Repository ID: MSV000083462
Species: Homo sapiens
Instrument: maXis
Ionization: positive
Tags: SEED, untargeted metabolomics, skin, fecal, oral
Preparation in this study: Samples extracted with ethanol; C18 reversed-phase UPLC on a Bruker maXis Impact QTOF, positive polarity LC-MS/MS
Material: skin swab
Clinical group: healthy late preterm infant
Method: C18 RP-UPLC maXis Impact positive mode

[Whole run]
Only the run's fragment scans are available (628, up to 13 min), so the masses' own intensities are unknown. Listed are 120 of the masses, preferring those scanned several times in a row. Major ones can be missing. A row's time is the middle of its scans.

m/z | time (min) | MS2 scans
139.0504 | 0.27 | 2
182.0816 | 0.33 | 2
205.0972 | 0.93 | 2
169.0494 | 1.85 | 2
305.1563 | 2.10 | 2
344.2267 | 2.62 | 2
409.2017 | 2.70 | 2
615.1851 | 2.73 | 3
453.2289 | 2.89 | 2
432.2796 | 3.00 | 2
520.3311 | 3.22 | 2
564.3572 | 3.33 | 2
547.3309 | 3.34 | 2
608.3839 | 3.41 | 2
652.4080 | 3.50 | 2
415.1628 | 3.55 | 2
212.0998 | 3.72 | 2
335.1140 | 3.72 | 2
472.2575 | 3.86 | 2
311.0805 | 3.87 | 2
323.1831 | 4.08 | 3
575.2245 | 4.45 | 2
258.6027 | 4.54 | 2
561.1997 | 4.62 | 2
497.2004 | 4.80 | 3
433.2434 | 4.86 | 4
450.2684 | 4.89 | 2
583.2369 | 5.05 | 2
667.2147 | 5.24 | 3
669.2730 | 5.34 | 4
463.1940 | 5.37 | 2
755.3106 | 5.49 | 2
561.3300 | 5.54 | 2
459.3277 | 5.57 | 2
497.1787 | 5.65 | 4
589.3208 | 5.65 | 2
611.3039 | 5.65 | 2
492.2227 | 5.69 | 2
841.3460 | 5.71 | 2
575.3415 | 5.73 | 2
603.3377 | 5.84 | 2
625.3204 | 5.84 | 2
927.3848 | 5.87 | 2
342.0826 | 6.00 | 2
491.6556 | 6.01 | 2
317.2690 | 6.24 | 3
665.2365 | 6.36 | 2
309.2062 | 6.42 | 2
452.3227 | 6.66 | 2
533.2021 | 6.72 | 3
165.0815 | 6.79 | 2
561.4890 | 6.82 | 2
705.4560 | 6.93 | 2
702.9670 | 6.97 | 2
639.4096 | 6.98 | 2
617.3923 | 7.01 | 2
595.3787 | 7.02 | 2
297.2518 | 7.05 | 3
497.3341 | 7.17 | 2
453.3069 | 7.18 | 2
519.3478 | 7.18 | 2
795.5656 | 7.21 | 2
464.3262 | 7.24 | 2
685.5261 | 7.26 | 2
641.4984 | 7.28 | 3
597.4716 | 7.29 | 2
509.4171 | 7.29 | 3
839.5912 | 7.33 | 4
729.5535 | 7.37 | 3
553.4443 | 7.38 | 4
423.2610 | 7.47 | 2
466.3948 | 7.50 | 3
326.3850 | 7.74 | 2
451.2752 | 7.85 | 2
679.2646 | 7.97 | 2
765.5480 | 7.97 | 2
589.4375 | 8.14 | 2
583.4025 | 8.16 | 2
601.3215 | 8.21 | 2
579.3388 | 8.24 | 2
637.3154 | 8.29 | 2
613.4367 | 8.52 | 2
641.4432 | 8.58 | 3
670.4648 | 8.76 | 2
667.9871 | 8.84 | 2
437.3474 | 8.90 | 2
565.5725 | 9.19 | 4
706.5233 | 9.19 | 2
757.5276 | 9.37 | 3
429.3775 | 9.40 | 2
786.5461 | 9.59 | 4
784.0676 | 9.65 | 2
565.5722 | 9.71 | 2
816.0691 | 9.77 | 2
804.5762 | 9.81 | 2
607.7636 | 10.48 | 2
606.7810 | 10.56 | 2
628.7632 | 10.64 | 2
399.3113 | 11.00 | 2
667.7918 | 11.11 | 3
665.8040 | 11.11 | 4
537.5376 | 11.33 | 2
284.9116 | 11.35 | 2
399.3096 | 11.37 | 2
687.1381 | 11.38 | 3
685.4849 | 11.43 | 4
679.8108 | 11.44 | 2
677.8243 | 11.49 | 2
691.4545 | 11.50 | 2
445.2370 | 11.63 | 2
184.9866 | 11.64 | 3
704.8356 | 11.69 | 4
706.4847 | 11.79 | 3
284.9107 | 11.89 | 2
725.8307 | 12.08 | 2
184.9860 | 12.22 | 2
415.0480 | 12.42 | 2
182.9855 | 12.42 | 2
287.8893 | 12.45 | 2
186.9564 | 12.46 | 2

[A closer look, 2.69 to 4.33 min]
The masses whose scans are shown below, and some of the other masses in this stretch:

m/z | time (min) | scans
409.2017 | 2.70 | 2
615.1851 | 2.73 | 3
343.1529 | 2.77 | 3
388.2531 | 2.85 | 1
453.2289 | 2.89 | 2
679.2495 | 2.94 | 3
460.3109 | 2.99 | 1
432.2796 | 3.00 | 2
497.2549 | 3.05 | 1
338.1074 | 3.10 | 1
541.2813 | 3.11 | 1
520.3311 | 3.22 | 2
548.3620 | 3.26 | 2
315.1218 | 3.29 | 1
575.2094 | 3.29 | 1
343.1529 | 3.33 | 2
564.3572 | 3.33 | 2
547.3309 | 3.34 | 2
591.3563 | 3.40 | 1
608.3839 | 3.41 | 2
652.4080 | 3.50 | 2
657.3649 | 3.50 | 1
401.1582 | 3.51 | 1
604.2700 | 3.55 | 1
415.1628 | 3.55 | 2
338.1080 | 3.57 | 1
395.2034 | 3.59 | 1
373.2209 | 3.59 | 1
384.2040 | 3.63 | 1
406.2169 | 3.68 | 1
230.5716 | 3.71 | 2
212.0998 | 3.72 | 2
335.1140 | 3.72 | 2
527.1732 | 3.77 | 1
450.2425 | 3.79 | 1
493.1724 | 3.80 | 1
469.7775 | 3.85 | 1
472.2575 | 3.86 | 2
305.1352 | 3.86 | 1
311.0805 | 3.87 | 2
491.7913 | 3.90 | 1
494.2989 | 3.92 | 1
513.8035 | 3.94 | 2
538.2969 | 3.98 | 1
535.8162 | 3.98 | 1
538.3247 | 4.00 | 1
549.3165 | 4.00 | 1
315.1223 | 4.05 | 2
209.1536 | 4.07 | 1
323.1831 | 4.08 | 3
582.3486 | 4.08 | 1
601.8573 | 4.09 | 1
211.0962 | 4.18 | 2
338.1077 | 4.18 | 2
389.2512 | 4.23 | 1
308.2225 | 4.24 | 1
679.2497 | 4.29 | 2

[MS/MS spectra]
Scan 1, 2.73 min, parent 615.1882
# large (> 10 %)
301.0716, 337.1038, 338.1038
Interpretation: Tentative formulas, best first: C22H35N2O18+, score 0.12.

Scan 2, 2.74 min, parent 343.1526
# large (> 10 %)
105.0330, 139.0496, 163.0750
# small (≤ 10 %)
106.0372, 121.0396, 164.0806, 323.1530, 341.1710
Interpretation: Tentatively Di(propylene glycol) dibenzoate, CC(COCC(C)OC(=O)c1ccccc1)OC(=O)c1ccccc1 (C20H22O5, [M+H]+). A better scan would help confirm this. Estimated probability 0.54.
Chance of each structure for C20H22O5 [M+H]+:
Di(propylene glycol) dibenzoate, CC(COCC(C)OC(=O)c1ccccc1)OC(=O)c1ccccc1, p=54%
3-(3-benzoyloxypropoxy)propyl benzoate, O=C(OCCCOCCCOC(=O)c1ccccc1)c1ccccc1, p=14%
2-(2-benzoyloxypropoxy)propyl benzoate, CC(COC(=O)c1ccccc1)OCC(C)OC(=O)c1ccccc1, p=9%
3-(2-benzoyloxypropoxy)propyl benzoate, CC(COCCCOC(=O)c1ccccc1)OC(=O)c1ccccc1, p=6%
other, p=17%
Peak assignments:
m/z 163.0750 C10H11O2+
m/z 105.0330 C7H5O+

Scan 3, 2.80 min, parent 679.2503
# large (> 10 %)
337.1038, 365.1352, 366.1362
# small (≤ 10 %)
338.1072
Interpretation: Tentative formulas, best first: C29H43O18+, score 0.10; C40H39O10+, score 0.09.

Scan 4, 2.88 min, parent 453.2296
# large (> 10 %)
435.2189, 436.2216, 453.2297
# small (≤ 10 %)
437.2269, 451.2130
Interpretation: Ion C19H34N4NaO7+, likely [M+Na]+ of C19H34N4O7; structure open. This ion alone may not settle the call. Estimated probability 0.86.
Peak assignments:
m/z 453.2297 C19H34N4NaO7+ precursor
m/z 435.2189 C19H32N4NaO6+ loss of H2O

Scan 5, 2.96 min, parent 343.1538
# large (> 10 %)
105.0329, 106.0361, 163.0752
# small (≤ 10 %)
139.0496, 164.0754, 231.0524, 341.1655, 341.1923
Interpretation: Tentatively Di(propylene glycol) dibenzoate, CC(COCC(C)OC(=O)c1ccccc1)OC(=O)c1ccccc1 (C20H22O5, [M+H]+). Estimated probability 0.60.
Chance of each structure for C20H22O5 [M+H]+:
Di(propylene glycol) dibenzoate, CC(COCC(C)OC(=O)c1ccccc1)OC(=O)c1ccccc1, p=60%
2-(2-benzoyloxypropoxy)propyl benzoate, CC(COC(=O)c1ccccc1)OCC(C)OC(=O)c1ccccc1, p=11%
3-(3-benzoyloxypropoxy)propyl benzoate, O=C(OCCCOCCCOC(=O)c1ccccc1)c1ccccc1, p=10%
2-(1-benzoyloxypropan-2-yloxy)propyl benzoate, CC(COC(=O)c1ccccc1)OC(C)COC(=O)c1ccccc1, p=9%
other, p=10%
Peak assignments:
m/z 163.0752 C10H11O2+
m/z 105.0329 C7H5O+

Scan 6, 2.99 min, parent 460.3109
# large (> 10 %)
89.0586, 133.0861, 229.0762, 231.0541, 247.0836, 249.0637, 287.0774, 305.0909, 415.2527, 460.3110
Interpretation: Ion formula probably C20H46NO10+. A better scan would help confirm this.

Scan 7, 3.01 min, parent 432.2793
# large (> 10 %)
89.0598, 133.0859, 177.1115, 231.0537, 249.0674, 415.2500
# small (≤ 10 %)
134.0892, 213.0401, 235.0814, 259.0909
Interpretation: Likely Nonaethylene glycol, OCCOCCOCCOCCOCCOCCOCCOCCOCCO (C18H38O10, [M+NH4]+). Estimated probability 0.85.
Chance of each structure for C18H38O10 [M+NH4]+:
Nonaethylene glycol, OCCOCCOCCOCCOCCOCCOCCOCCOCCO, p=85%
other, p=15%
Peak assignments:
m/z 415.2500 C18H39O10+ loss of NH3
m/z 235.0814 C9H15O7+
m/z 177.1115 C8H17O4+ (*CCOCCOCCOCCO)
m/z 133.0859 C6H13O3+ (*CCOCCOCCO)
m/z 89.0598 C4H9O2+ (*CCOCCO)

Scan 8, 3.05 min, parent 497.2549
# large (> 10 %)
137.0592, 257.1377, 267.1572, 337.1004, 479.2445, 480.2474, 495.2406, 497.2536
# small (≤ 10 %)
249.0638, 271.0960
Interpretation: Tentative formulas, best first: C30H33N4O3+, score 0.23. Neutral losses: H2O to 479.2445.

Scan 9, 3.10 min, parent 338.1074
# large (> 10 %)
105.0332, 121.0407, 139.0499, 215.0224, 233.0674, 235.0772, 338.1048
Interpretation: Tentatively Diethylene glycol dibenzoate, O=C(OCCOCCOC(=O)c1ccccc1)c1ccccc1 (C18H18O5, [M+Na]+). The selected precursor is its M+1 isotope peak. Estimated probability 0.64.

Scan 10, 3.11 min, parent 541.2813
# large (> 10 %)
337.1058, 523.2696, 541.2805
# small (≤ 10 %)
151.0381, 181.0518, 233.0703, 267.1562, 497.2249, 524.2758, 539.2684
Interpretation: Tentative formulas, best first: C32H37N4O4+, score 0.17. Neutral losses: H2O to 523.2696.

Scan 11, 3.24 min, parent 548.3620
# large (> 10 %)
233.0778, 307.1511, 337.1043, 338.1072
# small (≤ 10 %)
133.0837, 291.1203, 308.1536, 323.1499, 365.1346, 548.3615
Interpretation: Ion formula probably C24H54NO12+. A better scan would help confirm this. Some main peaks are unassigned, so the spectrum may be mixed.

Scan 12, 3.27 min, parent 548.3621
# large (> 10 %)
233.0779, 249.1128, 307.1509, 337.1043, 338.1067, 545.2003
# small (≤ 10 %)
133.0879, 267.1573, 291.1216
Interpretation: Ion formula probably C24H54NO12+. A better scan would help confirm this. Some main peaks are unassigned, so the spectrum may be mixed.

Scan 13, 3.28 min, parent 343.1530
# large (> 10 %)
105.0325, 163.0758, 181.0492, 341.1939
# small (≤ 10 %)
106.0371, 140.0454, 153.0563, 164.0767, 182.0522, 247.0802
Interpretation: Tentatively Di(propylene glycol) dibenzoate, CC(COCC(C)OC(=O)c1ccccc1)OC(=O)c1ccccc1 (C20H22O5, [M+H]+). Estimated probability 0.57.
Chance of each structure for C20H22O5 [M+H]+:
Di(propylene glycol) dibenzoate, CC(COCC(C)OC(=O)c1ccccc1)OC(=O)c1ccccc1, p=57%
2-(2-benzoyloxypropoxy)propyl benzoate, CC(COC(=O)c1ccccc1)OCC(C)OC(=O)c1ccccc1, p=11%
3-(3-benzoyloxypropoxy)propyl benzoate, O=C(OCCCOCCCOC(=O)c1ccccc1)c1ccccc1, p=10%
2-(1-benzoyloxypropan-2-yloxy)propyl benzoate, CC(COC(=O)c1ccccc1)OC(C)COC(=O)c1ccccc1, p=9%
other, p=13%
Peak assignments:
m/z 181.0492 C9H9O4+
m/z 163.0758 C10H11O2+
m/z 153.0563 C8H9O3+
m/z 105.0325 C7H5O+

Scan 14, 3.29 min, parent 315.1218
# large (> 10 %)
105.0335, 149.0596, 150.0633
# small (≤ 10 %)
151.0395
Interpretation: Tentatively Diethylene glycol dibenzoate, O=C(OCCOCCOC(=O)c1ccccc1)c1ccccc1 or a related isomer (C18H18O5, [M+H]+). A better scan would help confirm this. Estimated probability 0.57.
Chance of each structure for C18H18O5 [M+H]+:
Diethylene glycol dibenzoate, O=C(OCCOCCOC(=O)c1ccccc1)c1ccccc1, p=28%
COc1ccc2c(c1)OC1c3cc(OC)c(OC)cc3OCC21, p=3%
other, p=69%
Peak assignments:
m/z 151.0395 C8H7O3+
m/z 149.0596 C9H9O2+
m/z 105.0335 C7H5O+

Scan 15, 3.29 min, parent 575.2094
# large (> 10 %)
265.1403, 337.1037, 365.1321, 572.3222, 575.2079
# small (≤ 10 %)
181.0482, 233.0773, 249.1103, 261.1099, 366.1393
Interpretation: [M+Na]+ of C27H36O12; probably Lyoniside, COc1cc(C2c3c(cc(OC)c(O)c3OC)CC(CO)C2COC2OCC(O)C(O)C2O)cc(OC)c1O or a near isomer. A better scan would help confirm this. Estimated probability 0.74.
Chance of each structure for C27H36O12 [M+Na]+:
Lyoniside, COc1cc(C2c3c(cc(OC)c(O)c3OC)CC(CO)C2COC2OCC(O)C(O)C2O)cc(OC)c1O, p=23%
COc1cc(C2c3c(cc(OC)c(OC4OCC(O)C(O)C4O)c3OC)CC(CO)C2CO)cc(OC)c1O, p=4%
other, p=73%
Peak assignments:
m/z 575.2079 C27H36NaO12+ precursor
m/z 365.1321 C20H22NaO5+
m/z 337.1037 C18H18NaO5+
m/z 233.0773 C11H14NaO4+

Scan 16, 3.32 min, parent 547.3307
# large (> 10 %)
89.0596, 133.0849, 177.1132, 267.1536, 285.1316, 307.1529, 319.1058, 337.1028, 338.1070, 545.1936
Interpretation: Ion formula C24H51O13+; adduct and structure open.

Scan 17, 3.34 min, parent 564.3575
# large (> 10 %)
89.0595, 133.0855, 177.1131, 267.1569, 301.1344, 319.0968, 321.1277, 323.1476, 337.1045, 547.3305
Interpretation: Likely dodecaethylene glycol, OCCOCCOCCOCCOCCOCCOCCOCCOCCOCCOCCOCCO (C24H50O13, [M+NH4]+). Estimated probability 0.82.
Chance of each structure for C24H50O13 [M+NH4]+:
dodecaethylene glycol, OCCOCCOCCOCCOCCOCCOCCOCCOCCOCCOCCOCCO, p=82%
other, p=18%
Peak assignments:
m/z 547.3305 C24H51O13+ loss of NH3
m/z 267.1569 C15H23O4+
m/z 177.1131 C8H17O4+ (*CCOCCOCCOCCO)
m/z 133.0855 C6H13O3+ (*CCOCCOCCO)
m/z 89.0595 C4H9O2+ (*CCOCCO)

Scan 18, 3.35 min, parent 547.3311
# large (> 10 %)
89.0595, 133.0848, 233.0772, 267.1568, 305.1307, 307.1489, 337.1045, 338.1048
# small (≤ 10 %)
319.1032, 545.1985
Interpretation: Appears at about the same time as scan 17, and together they fit one molecule, C24H50O13, as [M+NH4]+ there and [M+H]+ here. The ion is then C24H51O13+.

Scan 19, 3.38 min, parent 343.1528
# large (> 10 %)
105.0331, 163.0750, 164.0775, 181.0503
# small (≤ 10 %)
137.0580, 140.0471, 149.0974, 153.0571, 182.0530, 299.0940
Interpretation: Tentatively Di(propylene glycol) dibenzoate, CC(COCC(C)OC(=O)c1ccccc1)OC(=O)c1ccccc1 (C20H22O5, [M+H]+). A better scan would help confirm this. Estimated probability 0.52.
Chance of each structure for C20H22O5 [M+H]+:
Di(propylene glycol) dibenzoate, CC(COCC(C)OC(=O)c1ccccc1)OC(=O)c1ccccc1, p=52%
2-(2-benzoyloxypropoxy)propyl benzoate, CC(COC(=O)c1ccccc1)OCC(C)OC(=O)c1ccccc1, p=15%
3-(3-benzoyloxypropoxy)propyl benzoate, O=C(OCCCOCCCOC(=O)c1ccccc1)c1ccccc1, p=6%
other, p=27%
Peak assignments:
m/z 299.0940 C17H15O5+ loss of C3H8
m/z 181.0503 C9H9O4+
m/z 163.0750 C10H11O2+
m/z 149.0974 C10H13O+
m/z 137.0580 C8H9O2+
m/z 105.0331 C7H5O+

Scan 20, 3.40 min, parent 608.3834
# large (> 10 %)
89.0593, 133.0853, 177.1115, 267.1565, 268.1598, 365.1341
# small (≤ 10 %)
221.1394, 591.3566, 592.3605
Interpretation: Likely HO-PEG13-OH, OCCOCCOCCOCCOCCOCCOCCOCCOCCOCCOCCOCCOCCO (C26H54O14, [M+NH4]+). Estimated probability 0.72.
Chance of each structure for C26H54O14 [M+NH4]+:
HO-PEG13-OH, OCCOCCOCCOCCOCCOCCOCCOCCOCCOCCOCCOCCOCCO, p=72%
other, p=28%
Peak assignments:
m/z 591.3566 C26H55O14+ loss of NH3
m/z 267.1565 C15H23O4+
m/z 221.1394 C10H21O5+ (*CCOCCOCCOCCOCCO)
m/z 177.1115 C8H17O4+ (*CCOCCOCCOCCO)
m/z 133.0853 C6H13O3+ (*CCOCCOCCO)
m/z 89.0593 C4H9O2+ (*CCOCCO)

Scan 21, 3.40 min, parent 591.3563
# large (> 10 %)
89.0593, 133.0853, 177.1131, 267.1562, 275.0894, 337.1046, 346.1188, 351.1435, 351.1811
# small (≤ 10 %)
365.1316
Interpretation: Comes out with scan 20, and the two masses fit one molecule, C26H54O14, as [M+NH4]+ there and [M+H]+ here. Likely HO-PEG13-OH, OCCOCCOCCOCCOCCOCCOCCOCCOCCOCCOCCOCCOCCO (C26H54O14, [M+H]+). Estimated probability 0.76.
Chance of each structure for C26H54O14 [M+H]+:
HO-PEG13-OH, OCCOCCOCCOCCOCCOCCOCCOCCOCCOCCOCCOCCOCCO, p=76%
other, p=24%
Peak assignments:
m/z 365.1316 C11H25O13+
m/z 275.0894 C15H15O5+
m/z 267.1562 C15H23O4+
m/z 177.1131 C8H17O4+ (*CCOCCOCCOCCO)
m/z 133.0853 C6H13O3+ (*CCOCCOCCO)
m/z 89.0593 C4H9O2+ (*CCOCCO)

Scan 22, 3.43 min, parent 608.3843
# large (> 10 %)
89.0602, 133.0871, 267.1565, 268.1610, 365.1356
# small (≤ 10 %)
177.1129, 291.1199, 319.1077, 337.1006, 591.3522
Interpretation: Tentatively HO-PEG13-OH, OCCOCCOCCOCCOCCOCCOCCOCCOCCOCCOCCOCCOCCO (C26H54O14, [M+NH4]+). Estimated probability 0.68. Likely class: Organooxygen compounds.
Chance of each structure for C26H54O14 [M+NH4]+:
HO-PEG13-OH, OCCOCCOCCOCCOCCOCCOCCOCCOCCOCCOCCOCCOCCO, p=68%
other, p=32%
Peak assignments:
m/z 591.3522 C26H55O14+ loss of NH3
m/z 337.1006 C9H21O13+
m/z 267.1565 C15H23O4+
m/z 177.1129 C8H17O4+
m/z 133.0871 C6H13O3+
m/z 89.0602 C4H9O2+

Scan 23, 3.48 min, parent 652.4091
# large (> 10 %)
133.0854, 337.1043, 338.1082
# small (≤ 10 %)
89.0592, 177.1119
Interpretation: Ion formula probably C28H62NO15+.

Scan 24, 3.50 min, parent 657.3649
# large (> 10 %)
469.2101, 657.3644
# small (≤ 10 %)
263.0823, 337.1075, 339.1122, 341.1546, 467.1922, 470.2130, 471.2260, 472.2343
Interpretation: Ion formula probably C28H58NaO15+. This ion alone may not settle the call.

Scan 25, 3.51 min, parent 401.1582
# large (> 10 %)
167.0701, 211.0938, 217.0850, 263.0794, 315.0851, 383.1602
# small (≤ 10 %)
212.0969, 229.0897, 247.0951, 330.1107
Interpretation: Ion formula probably C22H25O7+. Some main peaks are unassigned, so the spectrum may be mixed.

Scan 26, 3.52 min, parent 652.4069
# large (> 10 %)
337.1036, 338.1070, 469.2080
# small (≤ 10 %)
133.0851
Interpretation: Ion formula probably C28H62NO15+.

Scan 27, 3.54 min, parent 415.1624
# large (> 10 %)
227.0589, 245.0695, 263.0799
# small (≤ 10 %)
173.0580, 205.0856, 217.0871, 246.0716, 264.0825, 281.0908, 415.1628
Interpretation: Ion formula probably C19H27O10+. May be an in-source fragment. Some main peaks are unassigned, so the spectrum may be mixed.

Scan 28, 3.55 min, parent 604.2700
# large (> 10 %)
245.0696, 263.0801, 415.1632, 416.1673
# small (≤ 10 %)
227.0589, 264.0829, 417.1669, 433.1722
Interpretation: Ion formula probably C30H39N5NaO7+. This ion alone may not settle the call. Estimated probability 0.67.

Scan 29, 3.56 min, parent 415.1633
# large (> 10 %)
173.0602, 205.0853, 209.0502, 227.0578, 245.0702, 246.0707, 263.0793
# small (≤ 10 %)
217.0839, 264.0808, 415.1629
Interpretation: Reads as metal adduct ion. Estimated probability 0.81.

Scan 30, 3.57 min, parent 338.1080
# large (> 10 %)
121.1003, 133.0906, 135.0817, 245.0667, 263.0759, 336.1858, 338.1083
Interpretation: Ion formula probably C12H20NO10+. May be an in-source fragment. Estimated probability 0.67.
Peak assignments:
m/z 338.1083 C12H20NO10+ precursor
m/z 263.0759 C10H15O8+ loss of C2H5NO2
m/z 245.0667 C10H13O7+ loss of C2H7NO3
m/z 135.0817 C9H11O+
m/z 121.1003 C9H13+

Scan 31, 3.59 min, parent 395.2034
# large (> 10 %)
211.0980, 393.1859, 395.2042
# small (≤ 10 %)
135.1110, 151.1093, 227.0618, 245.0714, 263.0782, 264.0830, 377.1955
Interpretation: Ion formula probably C19H32NaO7+.

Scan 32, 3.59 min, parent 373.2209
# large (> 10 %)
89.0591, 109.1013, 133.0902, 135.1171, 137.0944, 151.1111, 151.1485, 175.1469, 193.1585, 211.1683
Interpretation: Ion C19H33O7+, likely [M+H]+ of C19H32O7; structure open. Estimated probability 0.94.
Chance of each structure for C19H32O7 [M+H]+:
CC1=CC(=O)CC(C)(C)C1CCC(C)OC1OC(CO)C(O)C(O)C1O, p=12%
other, p=88%
Peak assignments:
m/z 211.1683 C13H23O2+
m/z 193.1585 C13H21O+
m/z 175.1469 C13H19+
m/z 151.1485 C11H19+
m/z 151.1111 C10H15O+
m/z 137.0944 C9H13O+
m/z 135.1171 C10H15+
m/z 109.1013 C8H13+
m/z 89.0591 C4H9O2+

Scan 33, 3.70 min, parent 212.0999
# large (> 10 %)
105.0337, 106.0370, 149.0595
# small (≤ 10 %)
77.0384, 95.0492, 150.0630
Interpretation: Likely 2-(2-Hydroxyethoxy)ethyl benzoate, O=C(OCCOCCO)c1ccccc1 (C11H14O4, [M+H]+). The selected precursor is its M+1 isotope peak. Estimated probability 0.71.

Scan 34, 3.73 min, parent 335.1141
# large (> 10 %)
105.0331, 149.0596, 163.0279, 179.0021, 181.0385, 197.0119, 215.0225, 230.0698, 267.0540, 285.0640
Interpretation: Reads as metal adduct ion. Estimated probability 0.66.

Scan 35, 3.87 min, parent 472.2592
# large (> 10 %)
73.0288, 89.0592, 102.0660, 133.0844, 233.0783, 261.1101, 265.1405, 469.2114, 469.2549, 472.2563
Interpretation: Small ions: 89.0592 C4H9O2+, 73.0288 C3H5O2+. Often a marker: 89.0592 (polyethylene glycol unit); isomers are possible.

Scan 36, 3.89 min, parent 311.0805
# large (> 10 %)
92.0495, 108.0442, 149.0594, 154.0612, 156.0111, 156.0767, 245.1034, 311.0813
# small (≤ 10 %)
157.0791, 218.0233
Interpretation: Likely Sulfadimethoxine, COc1cc(NS(=O)(=O)c2ccc(N)cc2)nc(OC)n1 (C12H14N4O4S, [M+H]+). Estimated probability 0.78.
Chance of each structure for C12H14N4O4S [M+H]+:
Sulfadimethoxine, COc1cc(NS(=O)(=O)c2ccc(N)cc2)nc(OC)n1, p=78%
sulphamoprine, COc1cc(OC)nc(NS(=O)(=O)c2ccc(N)cc2)n1, p=9%
Sulfadoxine, COc1ncnc(NS(=O)(=O)c2ccc(N)cc2)c1OC, p=5%
other, p=8%
Peak assignments:
m/z 311.0813 C12H15N4O4S+ precursor
m/z 245.1034 C12H13N4O2+ loss of H2O2S
m/z 218.0233 C6H8N3O4S+ (*S(=O)(=O)Nc1cc(OC)nc(OC)n1)
m/z 156.0767 C6H10N3O2+ (*Nc1cc(OC)nc(OC)n1)
m/z 156.0111 C6H6NO2S+ (*S(=O)(=O)c1ccc(N)cc1)
m/z 154.0612 C6H8N3O2+ (*Nc1cc(OC)nc(OC)n1)
m/z 149.0594 C9H9O2+
m/z 108.0442 C6H6NO+
m/z 92.0495 C6H6N+ (*c1ccc(N)cc1)

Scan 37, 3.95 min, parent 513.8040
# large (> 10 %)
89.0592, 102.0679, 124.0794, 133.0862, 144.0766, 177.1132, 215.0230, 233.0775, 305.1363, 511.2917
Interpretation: Small ions: 89.0592 C4H9O2+. Often a marker: 89.0592 (polyethylene glycol unit); isomers are possible.

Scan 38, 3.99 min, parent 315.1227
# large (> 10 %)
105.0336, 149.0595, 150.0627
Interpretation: Tentatively Diethylene glycol dibenzoate, O=C(OCCOCCOC(=O)c1ccccc1)c1ccccc1 (C18H18O5, [M+H]+). Estimated probability 0.56.
Chance of each structure for C18H18O5 [M+H]+:
Diethylene glycol dibenzoate, O=C(OCCOCCOC(=O)c1ccccc1)c1ccccc1, p=56%
other, p=44%
Peak assignments:
m/z 149.0595 C9H9O2+
m/z 105.0336 C7H5O+

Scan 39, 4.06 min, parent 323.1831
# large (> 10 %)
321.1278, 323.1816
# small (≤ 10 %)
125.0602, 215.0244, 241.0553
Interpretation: Ion formula probably C18H27O5+. A better scan would help confirm this.

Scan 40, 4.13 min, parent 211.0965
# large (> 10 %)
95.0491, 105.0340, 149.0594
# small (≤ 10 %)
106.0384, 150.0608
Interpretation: Likely 2-(2-Hydroxyethoxy)ethyl benzoate, O=C(OCCOCCO)c1ccccc1 (C11H14O4, [M+H]+). Estimated probability 0.76. Likely class: Benzene and substituted derivatives.
Chance of each structure for C11H14O4 [M+H]+:
2-(2-Hydroxyethoxy)ethyl benzoate, O=C(OCCOCCO)c1ccccc1, p=76%
other, p=24%
Peak assignments:
m/z 149.0594 C9H9O2+ (*CCOC(=O)c1ccccc1)
m/z 105.0340 C7H5O+ benzoyl
m/z 95.0491 C6H7O+

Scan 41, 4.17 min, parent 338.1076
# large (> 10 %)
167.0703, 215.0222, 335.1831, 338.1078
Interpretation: Ion formula probably C18H18NaO5+. The selected precursor is its M+1 isotope peak.

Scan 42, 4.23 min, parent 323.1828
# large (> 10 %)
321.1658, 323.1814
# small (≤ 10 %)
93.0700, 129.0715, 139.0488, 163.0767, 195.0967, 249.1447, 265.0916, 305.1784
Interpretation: Ion formula C16H28NaO5+; adduct and structure open. A better scan would help confirm this.

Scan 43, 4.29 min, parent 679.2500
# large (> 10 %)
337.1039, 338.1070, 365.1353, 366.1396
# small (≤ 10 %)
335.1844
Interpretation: Tentative formulas, best first: C29H43O18+, score 0.08.

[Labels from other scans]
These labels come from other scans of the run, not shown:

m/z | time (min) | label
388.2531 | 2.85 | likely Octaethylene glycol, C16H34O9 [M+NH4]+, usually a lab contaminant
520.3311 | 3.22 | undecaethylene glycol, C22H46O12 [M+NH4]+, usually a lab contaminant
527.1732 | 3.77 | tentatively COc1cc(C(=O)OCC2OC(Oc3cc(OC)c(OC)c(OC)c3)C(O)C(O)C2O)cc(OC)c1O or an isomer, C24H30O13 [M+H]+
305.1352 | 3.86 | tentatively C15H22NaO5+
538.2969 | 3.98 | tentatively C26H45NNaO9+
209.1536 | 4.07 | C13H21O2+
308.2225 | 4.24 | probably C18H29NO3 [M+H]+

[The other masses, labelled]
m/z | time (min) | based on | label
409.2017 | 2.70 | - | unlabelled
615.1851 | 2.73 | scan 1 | unlabelled
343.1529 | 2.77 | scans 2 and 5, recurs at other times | tentatively Di(propylene glycol) dibenzoate, C20H22O5 [M+H]+, usually a lab contaminant (perhaps background, or a peak's tail)
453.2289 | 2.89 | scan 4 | probably C19H34N4O7 [M+Na]+
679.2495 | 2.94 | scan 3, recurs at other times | unlabelled (perhaps background, or a peak's tail)
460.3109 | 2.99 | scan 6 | tentatively C20H46NO10+
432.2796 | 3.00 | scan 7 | likely Nonaethylene glycol, C18H38O10 [M+NH4]+, usually a lab contaminant
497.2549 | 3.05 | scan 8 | unlabelled
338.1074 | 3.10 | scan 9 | perhaps an isotope peak of C18H18NaO5+
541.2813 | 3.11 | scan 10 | unlabelled
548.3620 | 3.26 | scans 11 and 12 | tentatively C24H54NO12+ (the spectrum may be mixed)
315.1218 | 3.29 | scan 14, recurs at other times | tentatively Diethylene glycol dibenzoate or an isomer, C18H18O5 [M+H]+, usually a lab contaminant (perhaps background, or a peak's tail)
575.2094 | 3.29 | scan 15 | likely Lyoniside or an isomer, C27H36O12 [M+Na]+
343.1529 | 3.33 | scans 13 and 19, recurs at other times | tentatively Di(propylene glycol) dibenzoate, C20H22O5 [M+H]+, usually a lab contaminant (perhaps background, or a peak's tail)
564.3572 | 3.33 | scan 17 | likely dodecaethylene glycol, C24H50O13 [M+NH4]+, usually a lab contaminant
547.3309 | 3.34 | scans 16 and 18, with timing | probably [M+H]+ of the molecule that gives 564.3572 (likely dodecaethylene glycol), usually a lab contaminant
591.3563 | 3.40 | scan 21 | likely HO-PEG13-OH, C26H54O14 [M+H]+, usually a lab contaminant
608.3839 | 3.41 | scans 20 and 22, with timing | probably [M+NH4]+ of the molecule that gives 591.3563 (likely HO-PEG13-OH), usually a lab contaminant
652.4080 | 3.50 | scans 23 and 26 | tentatively C28H62NO15+
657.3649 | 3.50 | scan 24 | tentatively C28H58NaO15+
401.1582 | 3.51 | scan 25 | tentatively C22H25O7+ (the spectrum may be mixed)
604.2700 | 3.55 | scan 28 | tentatively C30H39N5NaO7+
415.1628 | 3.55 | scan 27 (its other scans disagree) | tentatively C19H27O10+ (the spectrum may be mixed)
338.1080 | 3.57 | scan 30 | tentatively C12H20NO10+
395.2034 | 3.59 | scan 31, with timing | probably [M+Na]+ of the molecule that gives 373.2209 (C19H32O7)
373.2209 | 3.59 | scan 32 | probably C19H32O7 [M+H]+
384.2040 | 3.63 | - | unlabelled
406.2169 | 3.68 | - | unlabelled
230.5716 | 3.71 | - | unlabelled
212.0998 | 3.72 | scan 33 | perhaps an isotope peak of C11H15O4+
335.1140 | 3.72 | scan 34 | probably a metal adduct ion
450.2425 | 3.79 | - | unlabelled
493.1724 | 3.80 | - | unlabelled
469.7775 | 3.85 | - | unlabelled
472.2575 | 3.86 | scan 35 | unlabelled
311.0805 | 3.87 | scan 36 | likely Sulfadimethoxine, C12H14N4O4S [M+H]+, often an added standard
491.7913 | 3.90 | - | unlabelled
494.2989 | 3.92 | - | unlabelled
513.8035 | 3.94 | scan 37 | unlabelled
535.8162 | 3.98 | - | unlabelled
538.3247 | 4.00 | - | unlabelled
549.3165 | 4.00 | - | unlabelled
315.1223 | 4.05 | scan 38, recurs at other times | tentatively Diethylene glycol dibenzoate, C18H18O5 [M+H]+, usually a lab contaminant (perhaps background, or a peak's tail)
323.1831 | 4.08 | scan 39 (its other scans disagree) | tentatively C18H27O5+
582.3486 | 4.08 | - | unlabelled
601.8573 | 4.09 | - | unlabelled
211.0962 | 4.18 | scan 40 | likely 2-(2-Hydroxyethoxy)ethyl benzoate, C11H14O4 [M+H]+, usually a lab contaminant
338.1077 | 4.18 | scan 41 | perhaps an isotope peak of C18H18NaO5+
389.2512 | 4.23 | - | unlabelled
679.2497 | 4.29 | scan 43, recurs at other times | unlabelled (perhaps background, or a peak's tail)

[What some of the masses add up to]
- At 3.33 min, 2 masses probably come from one molecule, likely dodecaethylene glycol (C24H50O13), usually a lab contaminant: 564.3572 [M+NH4]+ and 547.3309 [M+H]+.
- At 3.40 min, 2 masses probably come from one molecule, likely HO-PEG13-OH (C26H54O14), usually a lab contaminant: 591.3563 [M+H]+ and 608.3839 [M+NH4]+.
- At 3.59 min, 2 masses probably come from one molecule, C19H32O7: 373.2209 [M+H]+ and 395.2034 [M+Na]+.